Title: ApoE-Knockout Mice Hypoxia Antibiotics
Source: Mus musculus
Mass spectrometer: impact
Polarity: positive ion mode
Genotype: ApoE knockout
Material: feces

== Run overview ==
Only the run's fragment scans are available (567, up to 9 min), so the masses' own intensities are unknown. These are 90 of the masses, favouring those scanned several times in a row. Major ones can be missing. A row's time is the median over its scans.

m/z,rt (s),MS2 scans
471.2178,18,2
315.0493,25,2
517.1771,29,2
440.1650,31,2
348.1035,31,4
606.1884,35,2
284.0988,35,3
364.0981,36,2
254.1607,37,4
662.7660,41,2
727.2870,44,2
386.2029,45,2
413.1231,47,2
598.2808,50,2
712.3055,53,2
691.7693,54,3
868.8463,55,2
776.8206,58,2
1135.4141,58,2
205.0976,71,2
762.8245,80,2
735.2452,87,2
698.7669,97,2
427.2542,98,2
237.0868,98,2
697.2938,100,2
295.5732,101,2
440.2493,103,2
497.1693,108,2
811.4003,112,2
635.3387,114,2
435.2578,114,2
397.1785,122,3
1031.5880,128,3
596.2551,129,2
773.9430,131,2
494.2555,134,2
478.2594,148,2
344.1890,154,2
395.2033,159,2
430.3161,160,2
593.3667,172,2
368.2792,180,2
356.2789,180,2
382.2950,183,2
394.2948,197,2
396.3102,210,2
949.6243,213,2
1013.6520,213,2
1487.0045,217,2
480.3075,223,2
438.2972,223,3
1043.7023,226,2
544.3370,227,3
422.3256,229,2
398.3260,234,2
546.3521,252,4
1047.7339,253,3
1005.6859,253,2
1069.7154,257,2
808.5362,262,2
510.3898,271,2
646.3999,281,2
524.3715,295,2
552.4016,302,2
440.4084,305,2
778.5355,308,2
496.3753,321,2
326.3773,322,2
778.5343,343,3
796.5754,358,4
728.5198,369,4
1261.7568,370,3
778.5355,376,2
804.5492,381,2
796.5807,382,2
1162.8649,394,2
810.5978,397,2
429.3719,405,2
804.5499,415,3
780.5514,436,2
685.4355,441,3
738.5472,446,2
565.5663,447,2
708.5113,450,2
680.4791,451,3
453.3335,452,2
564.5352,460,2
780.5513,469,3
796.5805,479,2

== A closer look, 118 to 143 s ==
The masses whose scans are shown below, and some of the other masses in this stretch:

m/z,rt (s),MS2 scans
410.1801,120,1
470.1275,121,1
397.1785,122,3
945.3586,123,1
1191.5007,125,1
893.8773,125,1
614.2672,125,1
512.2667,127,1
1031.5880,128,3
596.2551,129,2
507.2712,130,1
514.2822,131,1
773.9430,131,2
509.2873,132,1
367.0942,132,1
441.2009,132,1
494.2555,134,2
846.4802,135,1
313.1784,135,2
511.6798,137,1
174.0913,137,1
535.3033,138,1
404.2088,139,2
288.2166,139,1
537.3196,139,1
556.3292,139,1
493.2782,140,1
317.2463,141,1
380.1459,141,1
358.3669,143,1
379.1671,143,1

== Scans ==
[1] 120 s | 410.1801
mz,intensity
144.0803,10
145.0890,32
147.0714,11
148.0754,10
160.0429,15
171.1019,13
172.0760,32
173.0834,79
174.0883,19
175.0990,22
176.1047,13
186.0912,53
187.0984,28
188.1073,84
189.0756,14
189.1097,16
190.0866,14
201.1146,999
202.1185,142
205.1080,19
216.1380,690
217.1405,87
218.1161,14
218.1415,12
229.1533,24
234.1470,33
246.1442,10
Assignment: Best ion formula, uncertain: C20H28NO8+. A better scan would help confirm this. Estimated probability 0.71.
Peak assignments: 186.0912 = C12H12NO+; 188.1073 = C12H14NO+; 216.1380 = C14H18NO+ (loss of C6H10O7)

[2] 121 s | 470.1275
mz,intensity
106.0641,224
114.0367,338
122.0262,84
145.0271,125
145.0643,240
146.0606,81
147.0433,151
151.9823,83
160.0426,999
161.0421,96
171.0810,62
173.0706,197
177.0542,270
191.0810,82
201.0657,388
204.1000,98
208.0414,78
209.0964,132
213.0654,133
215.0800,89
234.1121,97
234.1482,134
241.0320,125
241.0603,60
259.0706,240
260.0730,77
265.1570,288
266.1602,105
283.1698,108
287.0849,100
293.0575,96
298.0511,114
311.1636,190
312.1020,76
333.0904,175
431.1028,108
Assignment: Probably not a sample metabolite as such: calcium adduct ion, CaC15H27N4O9Na+. Estimated probability 0.52.

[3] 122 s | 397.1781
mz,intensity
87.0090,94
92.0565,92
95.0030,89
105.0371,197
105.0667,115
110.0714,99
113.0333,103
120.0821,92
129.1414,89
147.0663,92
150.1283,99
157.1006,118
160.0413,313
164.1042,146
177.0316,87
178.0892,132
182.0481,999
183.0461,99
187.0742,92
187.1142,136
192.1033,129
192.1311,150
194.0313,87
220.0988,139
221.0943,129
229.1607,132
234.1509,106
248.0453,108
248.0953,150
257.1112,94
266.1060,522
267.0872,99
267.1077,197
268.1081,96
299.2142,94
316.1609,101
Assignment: Best ion formula, uncertain: C19H29N2O5S+. A better scan would help confirm this. Estimated probability 0.74.
Peak assignments: 105.0371 = C4H9OS+; 105.0667 = C3H9N2O2+; 113.0333 = C4H5N2O2+; 147.0663 = C6H11O4+; 150.1283 = C10H16N+; 157.1006 = C12H13+; 160.0413 = C6H10NO2S+; 177.0316 = C5H9N2O3S+; 178.0892 = C7H16NO2S+; 182.0481 = C5H12NO4S+; 183.0461 = C9H11O2S+; 187.0742 = C12H11O2+; 187.1142 = C10H19OS+; 220.0988 = C9H18NO3S+ (loss of C10H11NO2); 229.1607 = C13H25OS+ (loss of C6H4N2O4); 234.1509 = C11H24NO2S+ (loss of C8H5NO3); 248.0953 = C10H18NO4S+ (loss of C9H11NO); 257.1112 = C11H17N2O5+ (loss of C8H12S); 266.1060 = C10H20NO5S+ (loss of C9H9N)

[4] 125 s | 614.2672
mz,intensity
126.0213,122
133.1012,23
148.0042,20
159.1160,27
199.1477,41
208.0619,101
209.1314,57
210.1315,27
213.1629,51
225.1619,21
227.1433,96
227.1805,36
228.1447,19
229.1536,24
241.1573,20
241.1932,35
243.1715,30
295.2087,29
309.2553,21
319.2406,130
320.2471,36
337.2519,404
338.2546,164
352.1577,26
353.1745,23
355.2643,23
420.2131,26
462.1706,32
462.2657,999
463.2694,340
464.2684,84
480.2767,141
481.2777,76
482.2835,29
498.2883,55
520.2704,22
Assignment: Best ion formula, uncertain: C26H48NO11S2+. Another ion of the same compound would help confirm this. Estimated probability 0.61.
Peak assignments: 126.0213 = C2H8NO3S+; 199.1477 = C15H19+; 209.1314 = C16H17+; 213.1629 = C16H21+; 227.1433 = C16H19O+; 319.2406 = C24H31+; 337.2519 = C24H33O+; 462.2657 = C22H40NO9+ (loss of C4H8O2S2)

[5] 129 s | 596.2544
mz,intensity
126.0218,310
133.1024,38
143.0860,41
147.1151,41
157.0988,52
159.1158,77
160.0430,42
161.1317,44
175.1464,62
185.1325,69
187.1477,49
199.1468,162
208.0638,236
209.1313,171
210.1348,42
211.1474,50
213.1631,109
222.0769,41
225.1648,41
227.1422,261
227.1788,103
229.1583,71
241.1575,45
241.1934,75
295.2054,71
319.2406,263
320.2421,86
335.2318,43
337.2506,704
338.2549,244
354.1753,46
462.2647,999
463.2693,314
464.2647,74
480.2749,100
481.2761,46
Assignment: Tentatively 3-Sulfocholyltaurine, CC(CCC(=O)NCCS(=O)(=O)O)C1CCC2C3C(O)CC4CC(OS(=O)(=O)O)CCC4(C)C3CC(O)C12C or a related isomer (C26H45NO10S2, [M+H]+). Estimated probability 0.52. Class: Steroids and steroid derivatives.
Peak assignments: 126.0218 = C2H8NO3S+; 143.0860 = C11H11+; 159.1158 = C12H15+; 160.0430 = C6H10NO2S+; 161.1317 = C12H17+; 175.1464 = C13H19+; 185.1325 = C14H17+; 187.1477 = C14H19+; 199.1468 = C15H19+; 208.0638 = C7H14NO4S+; 209.1313 = C16H17+; 211.1474 = C16H19+; 213.1631 = C16H21+; 222.0769 = C11H12NO4+; 225.1648 = C17H21+; 227.1422 = C16H19O+; 227.1788 = C17H23+; 229.1583 = C16H21O+; 241.1575 = C17H21O+; 241.1934 = C18H25+; 295.2054 = C21H27O+; 319.2406 = C24H31+; 337.2506 = C24H33O+
Candidates for C26H45NO10S2 [M+H]+, with the chance of each: 3-Sulfocholyltaurine, CC(CCC(=O)NCCS(=O)(=O)O)C1CCC2C3C(O)CC4CC(OS(=O)(=O)O)CCC4(C)C3CC(O)C12C 0.40; CC(CCC(=O)NCCS(=O)(=O)O)C1CCC2C3C(OS(=O)(=O)O)CC4CC(O)CCC4(C)C3CC(O)C12C 0.13; CC(CCC(=O)NCCS(=O)(=O)O)C1CCC2C3C(OS(=O)(=O)O)C(O)C4CC(O)CCC4(C)C3CCC12C 0.06; not listed 0.41

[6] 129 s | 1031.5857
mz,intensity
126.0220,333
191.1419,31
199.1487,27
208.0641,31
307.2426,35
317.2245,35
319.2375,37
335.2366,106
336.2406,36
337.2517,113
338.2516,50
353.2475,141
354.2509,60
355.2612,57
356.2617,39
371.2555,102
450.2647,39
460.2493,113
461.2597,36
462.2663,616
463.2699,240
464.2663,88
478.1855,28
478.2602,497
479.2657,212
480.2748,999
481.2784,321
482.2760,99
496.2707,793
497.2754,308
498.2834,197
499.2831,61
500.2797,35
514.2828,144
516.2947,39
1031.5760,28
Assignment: Best ion formula, uncertain: C52H91N2O14S2+. Estimated probability 0.69.
Peak assignments: 126.0220 = C2H8NO3S+

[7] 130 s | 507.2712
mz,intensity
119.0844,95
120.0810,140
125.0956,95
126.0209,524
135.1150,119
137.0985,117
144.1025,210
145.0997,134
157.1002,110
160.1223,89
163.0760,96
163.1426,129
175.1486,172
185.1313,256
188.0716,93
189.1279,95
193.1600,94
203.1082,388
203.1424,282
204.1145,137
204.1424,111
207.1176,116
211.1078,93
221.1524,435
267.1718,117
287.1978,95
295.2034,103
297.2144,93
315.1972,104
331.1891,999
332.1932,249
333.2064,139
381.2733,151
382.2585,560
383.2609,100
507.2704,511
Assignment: Best ion formula, uncertain: C23H43N2O8S+. Estimated probability 0.58.
Peak assignments: 119.0844 = C9H11+; 120.0810 = C8H10N+; 125.0956 = C8H13O+; 126.0209 = C2H8NO3S+; 144.1025 = C7H14NO2+; 145.0997 = C11H13+; 157.1002 = C12H13+; 163.0760 = C10H11O2+; 163.1426 = C7H19N2O2+; 175.1486 = C13H19+; 185.1313 = C14H17+; 188.0716 = C11H10NO2+; 189.1279 = C13H17O+; 193.1600 = C13H21O+; 203.1082 = C10H19O2S+; 203.1424 = C14H19O+; 204.1424 = C10H22NOS+; 211.1078 = C10H15N2O3+; 221.1524 = C14H21O2+; 287.1978 = C14H27N2O4+; 297.2144 = C16H29N2O3+; 331.1891 = C20H27O4+; 381.2733 = C21H37N2O4+ (loss of C2H6O4S); 507.2704 = precursor
Candidates for C23H42N2O8S [M+H]+, with the chance of each: C[N+](C)(C)CC(CC(=O)[O-])OC(=O)CCCCCCCC=CCCCC(=O)NCCS(=O)(=O)O (in silico) 0.16; not listed 0.84

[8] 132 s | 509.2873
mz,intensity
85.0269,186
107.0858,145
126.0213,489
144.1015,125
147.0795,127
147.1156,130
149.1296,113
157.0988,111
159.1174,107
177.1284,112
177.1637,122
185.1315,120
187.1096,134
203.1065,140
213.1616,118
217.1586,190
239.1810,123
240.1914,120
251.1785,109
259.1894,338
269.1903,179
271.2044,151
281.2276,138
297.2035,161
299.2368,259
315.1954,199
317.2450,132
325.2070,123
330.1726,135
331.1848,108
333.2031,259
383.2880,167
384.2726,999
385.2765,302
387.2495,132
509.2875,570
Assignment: Likely formula C23H44N2O8S ([M+H]+, ion C23H45N2O8S+). Estimated probability 0.90. Class: Fatty Acyls. A better scan would help confirm this.
Peak assignments: 85.0269 = C4H5O2+; 107.0858 = C8H11+; 126.0213 = C2H8NO3S+; 144.1015 = C7H14NO2+; 147.0795 = C10H11O+; 147.1156 = C11H15+; 149.1296 = C6H17N2O2+; 159.1174 = C12H15+; 177.1284 = C12H17O+; 177.1637 = C13H21+; 185.1315 = C14H17+; 203.1065 = C13H15O2+; 213.1616 = C16H21+; 217.1586 = C15H21O+; 259.1894 = C14H27O4+; 269.1903 = C19H25O+; 271.2044 = C19H27O+; 299.2368 = C21H31O+; 315.1954 = C20H27O3+; 330.1726 = C16H28NO4S+ (loss of C7H17NO4); 331.1848 = C15H27N2O6+ (loss of C8H18O2S); 383.2880 = C21H39N2O4+ (loss of C2H6O4S); 384.2726 = C21H38NO5+ (loss of C2H7NO3S); 387.2495 = C19H35N2O6+ (loss of C4H10O2S); 509.2875 = precursor
Candidates for C23H44N2O8S [M+H]+, with the chance of each: C[N+](C)(C)CC(CC(=O)[O-])OC(=O)CCCCCCCCCCCCC(=O)NCCS(=O)(=O)O (in silico) 0.18; not listed 0.82

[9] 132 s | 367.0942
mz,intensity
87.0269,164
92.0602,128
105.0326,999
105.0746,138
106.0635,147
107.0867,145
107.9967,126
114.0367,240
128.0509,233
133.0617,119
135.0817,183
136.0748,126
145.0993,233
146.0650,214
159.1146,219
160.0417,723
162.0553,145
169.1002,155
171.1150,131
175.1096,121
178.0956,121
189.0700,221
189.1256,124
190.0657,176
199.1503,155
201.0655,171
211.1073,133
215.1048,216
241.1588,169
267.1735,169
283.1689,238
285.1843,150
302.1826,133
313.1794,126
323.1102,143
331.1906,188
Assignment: Likely formula C16H18N2O6S ([M+H]+, ion C16H19N2O6S+). A better scan would help confirm this. Estimated probability 0.92.
Peak assignments: 87.0269 = C4H7S+; 105.0326 = C7H5O+; 107.0867 = C8H11+; 114.0367 = C5H8NS+; 133.0617 = C4H9N2O3+; 136.0748 = C8H10NO+; 160.0417 = C6H10NO2S+; 162.0553 = C9H8NO2+; 169.1002 = C13H13+ (loss of C3H6N2O6S); 189.1256 = C13H17O+ (loss of C3H2N2O5S); 190.0657 = C14H8N+; 201.0655 = C11H9N2O2+ (loss of C5H10O4S); 211.1073 = C10H15N2O3+ (loss of C6H4O3S); 215.1048 = C14H15O2+ (loss of C2H4N2O4S)
Candidates for C16H18N2O6S [M+H]+, with the chance of each: CC1(C)SC(C(NC(=O)C(=O)c2ccccc2)C(=O)O)NC1C(=O)O (in silico) 0.14; CC1(C)SC(C(=O)C(NC(=O)c2ccccc2)C(=O)O)NC1C(=O)O (in silico) 0.05; not listed 0.81

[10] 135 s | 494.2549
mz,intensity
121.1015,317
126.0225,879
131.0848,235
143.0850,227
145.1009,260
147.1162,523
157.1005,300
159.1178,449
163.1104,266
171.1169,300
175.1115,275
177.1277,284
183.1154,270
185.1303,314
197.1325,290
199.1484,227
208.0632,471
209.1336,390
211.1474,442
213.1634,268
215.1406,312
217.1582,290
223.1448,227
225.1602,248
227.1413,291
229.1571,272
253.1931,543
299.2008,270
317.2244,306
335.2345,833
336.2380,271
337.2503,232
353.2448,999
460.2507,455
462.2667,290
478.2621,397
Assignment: Best ion formula, uncertain: C26H40NO6S+. Another ion of the same compound would help confirm this. Estimated probability 0.77.
Peak assignments: 121.1015 = C9H13+; 126.0225 = C2H8NO3S+; 131.0848 = C10H11+; 143.0850 = C11H11+; 145.1009 = C11H13+; 147.1162 = C11H15+; 157.1005 = C12H13+; 159.1178 = C12H15+; 163.1104 = C11H15O+; 171.1169 = C13H15+; 175.1115 = C12H15O+; 177.1277 = C12H17O+; 183.1154 = C14H15+; 197.1325 = C15H17+; 199.1484 = C15H19+; 208.0632 = C7H14NO4S+; 209.1336 = C16H17+; 211.1474 = C16H19+; 213.1634 = C16H21+; 217.1582 = C15H21O+; 227.1413 = C16H19O+; 229.1571 = C16H21O+; 253.1931 = C19H25+; 317.2244 = C24H29+; 335.2345 = C24H31O+; 337.2503 = C24H33O+ (loss of C2H7NO5S); 353.2448 = C24H33O2+ (loss of C2H7NO4S)

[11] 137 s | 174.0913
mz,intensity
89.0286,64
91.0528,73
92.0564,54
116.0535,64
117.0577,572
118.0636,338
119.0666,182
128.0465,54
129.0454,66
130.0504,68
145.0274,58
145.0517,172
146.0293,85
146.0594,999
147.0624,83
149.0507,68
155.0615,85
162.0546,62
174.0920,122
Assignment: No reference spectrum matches. Ranked ion formulas (unconfirmed): C11H12NO+ 0.94. If right, neutral C11H11NO, [M+H]+. Under C11H12NO+: fragments: 146.0594 C9H8NO+, 118.0636 C8H8N+, 91.0528 C7H7+. Precursor loses C2H4 to 146.0594.

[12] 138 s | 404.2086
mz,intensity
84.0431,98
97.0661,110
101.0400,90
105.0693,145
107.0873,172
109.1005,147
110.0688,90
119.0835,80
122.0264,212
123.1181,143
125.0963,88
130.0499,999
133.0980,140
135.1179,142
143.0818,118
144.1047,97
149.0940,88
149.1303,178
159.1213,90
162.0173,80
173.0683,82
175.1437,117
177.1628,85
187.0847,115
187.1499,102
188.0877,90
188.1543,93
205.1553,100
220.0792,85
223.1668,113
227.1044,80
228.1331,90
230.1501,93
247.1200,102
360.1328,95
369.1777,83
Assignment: Best ion formula, uncertain: C19H34NO6S+. A better scan would help confirm this. Estimated probability 0.78.
Peak assignments: 97.0661 = C6H9O+; 105.0693 = C8H9+; 109.1005 = C8H13+; 123.1181 = C9H15+; 125.0963 = C8H13O+; 135.1179 = C10H15+; 159.1213 = C9H19S+; 177.1628 = C13H21+; 187.1499 = C11H23S+; 220.0792 = C12H14NOS+

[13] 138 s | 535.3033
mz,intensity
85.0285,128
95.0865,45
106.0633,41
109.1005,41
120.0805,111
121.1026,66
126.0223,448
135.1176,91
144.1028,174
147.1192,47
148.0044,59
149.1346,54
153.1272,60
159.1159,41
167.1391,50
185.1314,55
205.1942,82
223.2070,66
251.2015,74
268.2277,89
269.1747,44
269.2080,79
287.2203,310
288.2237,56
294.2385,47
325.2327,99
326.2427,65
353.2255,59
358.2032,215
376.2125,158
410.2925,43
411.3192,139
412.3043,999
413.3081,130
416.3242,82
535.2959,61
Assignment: Likely formula C25H46N2O8S ([M+H]+, ion C25H47N2O8S+). A better scan would help confirm this. Estimated probability 0.75.
Peak assignments: 85.0285 = C4H5O2+; 95.0865 = C7H11+; 109.1005 = C8H13+; 120.0805 = C8H10N+; 126.0223 = C2H8NO3S+; 135.1176 = C10H15+; 144.1028 = C7H14NO2+; 147.1192 = C8H19S+; 153.1272 = C10H17O+; 159.1159 = C12H15+; 185.1314 = C14H17+; 205.1942 = C15H25+; 223.2070 = C15H27O+; 251.2015 = C16H27O2+; 268.2277 = C16H30NO2+; 269.1747 = C15H25O4+; 287.2203 = C16H31O4+; 358.2032 = C18H32NO4S+ (loss of C7H15NO4); 376.2125 = C18H34NO5S+ (loss of C7H13NO3); 411.3192 = C23H43N2O4+ (loss of C2H4O4S); 412.3043 = C23H42NO5+ (loss of C2H5NO3S)
Candidates for C25H46N2O8S [M+H]+, with the chance of each: C[N+](C)(C)CC(CC(=O)[O-])OC(=O)CCCCCCCC=CCCCCCC(=O)NCCS(=O)(=O)O (in silico) 0.16; not listed 0.84

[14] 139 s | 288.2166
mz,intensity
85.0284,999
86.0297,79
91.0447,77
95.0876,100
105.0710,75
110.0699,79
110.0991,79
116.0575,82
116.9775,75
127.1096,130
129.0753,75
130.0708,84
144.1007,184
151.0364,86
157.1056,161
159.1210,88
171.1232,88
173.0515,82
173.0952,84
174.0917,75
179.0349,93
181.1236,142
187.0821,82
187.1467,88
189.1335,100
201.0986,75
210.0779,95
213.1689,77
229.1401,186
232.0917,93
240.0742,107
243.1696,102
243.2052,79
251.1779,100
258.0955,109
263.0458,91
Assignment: Composition C15H30NO4+; not identified further. Some main peaks are unassigned, so the spectrum may be mixed.

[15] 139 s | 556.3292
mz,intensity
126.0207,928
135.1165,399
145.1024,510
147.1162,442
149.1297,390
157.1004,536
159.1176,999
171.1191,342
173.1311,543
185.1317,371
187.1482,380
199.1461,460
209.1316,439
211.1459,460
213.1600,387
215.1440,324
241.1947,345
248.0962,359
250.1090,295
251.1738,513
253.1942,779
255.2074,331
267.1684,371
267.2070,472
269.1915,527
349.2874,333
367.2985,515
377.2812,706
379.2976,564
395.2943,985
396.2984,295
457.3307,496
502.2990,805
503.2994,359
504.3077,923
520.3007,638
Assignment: Best ion formula, uncertain: C29H50NO7S+. Estimated probability 0.67. Class: Steroids and steroid derivatives.
Peak assignments: 126.0207 = C2H8NO3S+; 135.1165 = C10H15+; 147.1162 = C11H15+; 157.1004 = C12H13+; 159.1176 = C12H15+; 171.1191 = C10H19S+; 173.1311 = C13H17+; 185.1317 = C14H17+; 187.1482 = C14H19+; 199.1461 = C15H19+; 209.1316 = C16H17+; 211.1459 = C16H19+; 215.1440 = C15H19O+; 241.1947 = C18H25+; 248.0962 = C10H18NO4S+; 253.1942 = C19H25+; 349.2874 = C26H37+; 367.2985 = C26H39O+; 377.2812 = C27H37O+; 379.2976 = C27H39O+; 502.2990 = C29H44NO4S+ (loss of 3 H2O)

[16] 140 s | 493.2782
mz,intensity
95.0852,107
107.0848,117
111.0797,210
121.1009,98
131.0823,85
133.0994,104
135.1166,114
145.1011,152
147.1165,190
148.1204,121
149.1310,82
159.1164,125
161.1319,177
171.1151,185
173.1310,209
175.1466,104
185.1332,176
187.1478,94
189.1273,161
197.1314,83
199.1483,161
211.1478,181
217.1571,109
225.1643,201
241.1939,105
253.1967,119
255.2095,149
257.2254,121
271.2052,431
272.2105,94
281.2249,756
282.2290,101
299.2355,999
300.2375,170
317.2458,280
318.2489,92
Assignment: Best ion formula, uncertain: C27H41O8+. Estimated probability 0.73.
Peak assignments: 95.0852 = C7H11+; 107.0848 = C8H11+; 111.0797 = C7H11O+; 121.1009 = C9H13+; 135.1166 = C10H15+; 145.1011 = C11H13+; 147.1165 = C11H15+; 149.1310 = C11H17+; 159.1164 = C12H15+; 161.1319 = C12H17+; 171.1151 = C13H15+; 173.1310 = C13H17+; 175.1466 = C13H19+; 185.1332 = C14H17+; 187.1478 = C14H19+; 189.1273 = C13H17O+; 197.1314 = C15H17+; 199.1483 = C15H19+; 211.1478 = C16H19+; 217.1571 = C15H21O+; 225.1643 = C17H21+; 241.1939 = C18H25+; 253.1967 = C19H25+; 255.2095 = C19H27+; 257.2254 = C19H29+; 271.2052 = C19H27O+; 281.2249 = C21H29+; 299.2355 = C21H31O+ (loss of C6H10O7); 317.2458 = C21H33O2+ (loss of C6H8O6)
Candidates, with the chance of each: CC(=O)C1CCC2C3CC=C4CC(OC5OC(C(=O)O)C(O)C(O)C5O)CCC4(C)C3CCC12C as [M+H]+ (in silico) 0.09; 17alpha-hydroxypregnanolone glucuronide, CC(=O)C1(O)CCC2C3CCC4CC(OC5OC(C(=O)O)C(O)C(O)C5O)CCC4(C)C3CCC21C as [M+H-H2O]+ 0.03; not listed 0.88

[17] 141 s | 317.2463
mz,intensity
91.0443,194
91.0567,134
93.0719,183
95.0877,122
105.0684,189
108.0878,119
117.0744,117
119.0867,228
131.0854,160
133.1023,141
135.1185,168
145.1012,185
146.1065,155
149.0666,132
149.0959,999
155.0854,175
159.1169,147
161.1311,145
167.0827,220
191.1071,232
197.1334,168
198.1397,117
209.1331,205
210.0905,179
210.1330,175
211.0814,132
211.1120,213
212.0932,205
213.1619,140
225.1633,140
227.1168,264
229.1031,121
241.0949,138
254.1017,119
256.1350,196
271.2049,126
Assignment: Best ion formula, uncertain: C21H33O2+. Some main peaks are unassigned, so the spectrum may be mixed.

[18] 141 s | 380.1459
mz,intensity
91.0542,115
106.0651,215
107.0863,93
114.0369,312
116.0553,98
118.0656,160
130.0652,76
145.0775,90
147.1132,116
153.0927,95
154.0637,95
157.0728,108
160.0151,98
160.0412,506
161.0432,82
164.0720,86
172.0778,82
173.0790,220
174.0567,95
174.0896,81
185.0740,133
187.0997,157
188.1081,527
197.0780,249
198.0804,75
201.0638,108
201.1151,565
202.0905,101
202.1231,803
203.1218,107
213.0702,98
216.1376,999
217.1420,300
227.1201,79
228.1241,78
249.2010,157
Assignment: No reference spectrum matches. No confident formula. By mass alone: 130.0652 C9H8N+, 118.0656 C8H8N+, 107.0863 C8H11+, 106.0651 C7H8N+, 91.0542 C7H7+.

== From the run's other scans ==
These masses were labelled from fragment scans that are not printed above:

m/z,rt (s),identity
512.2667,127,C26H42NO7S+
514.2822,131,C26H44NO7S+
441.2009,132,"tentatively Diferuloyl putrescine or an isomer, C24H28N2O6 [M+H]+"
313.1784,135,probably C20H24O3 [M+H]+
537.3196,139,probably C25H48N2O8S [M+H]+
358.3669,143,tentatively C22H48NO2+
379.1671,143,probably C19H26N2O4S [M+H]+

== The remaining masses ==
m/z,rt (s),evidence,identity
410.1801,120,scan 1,tentatively C20H28NO8+
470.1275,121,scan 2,probably a calcium adduct ion
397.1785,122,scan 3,tentatively C19H29N2O5S+
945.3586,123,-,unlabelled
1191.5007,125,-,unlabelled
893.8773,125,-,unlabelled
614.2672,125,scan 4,tentatively C26H48NO11S2+
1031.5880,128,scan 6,tentatively C52H91N2O14S2+
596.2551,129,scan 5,"tentatively 3-Sulfocholyltaurine or an isomer, C26H45NO10S2 [M+H]+"
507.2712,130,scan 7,tentatively C23H43N2O8S+
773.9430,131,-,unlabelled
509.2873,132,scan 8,probably C23H44N2O8S [M+H]+
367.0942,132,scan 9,probably C16H18N2O6S [M+H]+
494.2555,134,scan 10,tentatively C26H40NO6S+
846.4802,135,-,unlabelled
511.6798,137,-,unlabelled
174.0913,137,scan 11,unlabelled
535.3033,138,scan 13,probably C25H46N2O8S [M+H]+
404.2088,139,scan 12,tentatively C19H34NO6S+
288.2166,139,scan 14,probably C15H30NO4+ (the spectrum may be mixed)
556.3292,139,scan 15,tentatively C29H50NO7S+
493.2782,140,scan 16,tentatively C27H41O8+
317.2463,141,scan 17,tentatively C21H33O2+ (the spectrum may be mixed)
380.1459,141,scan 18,unlabelled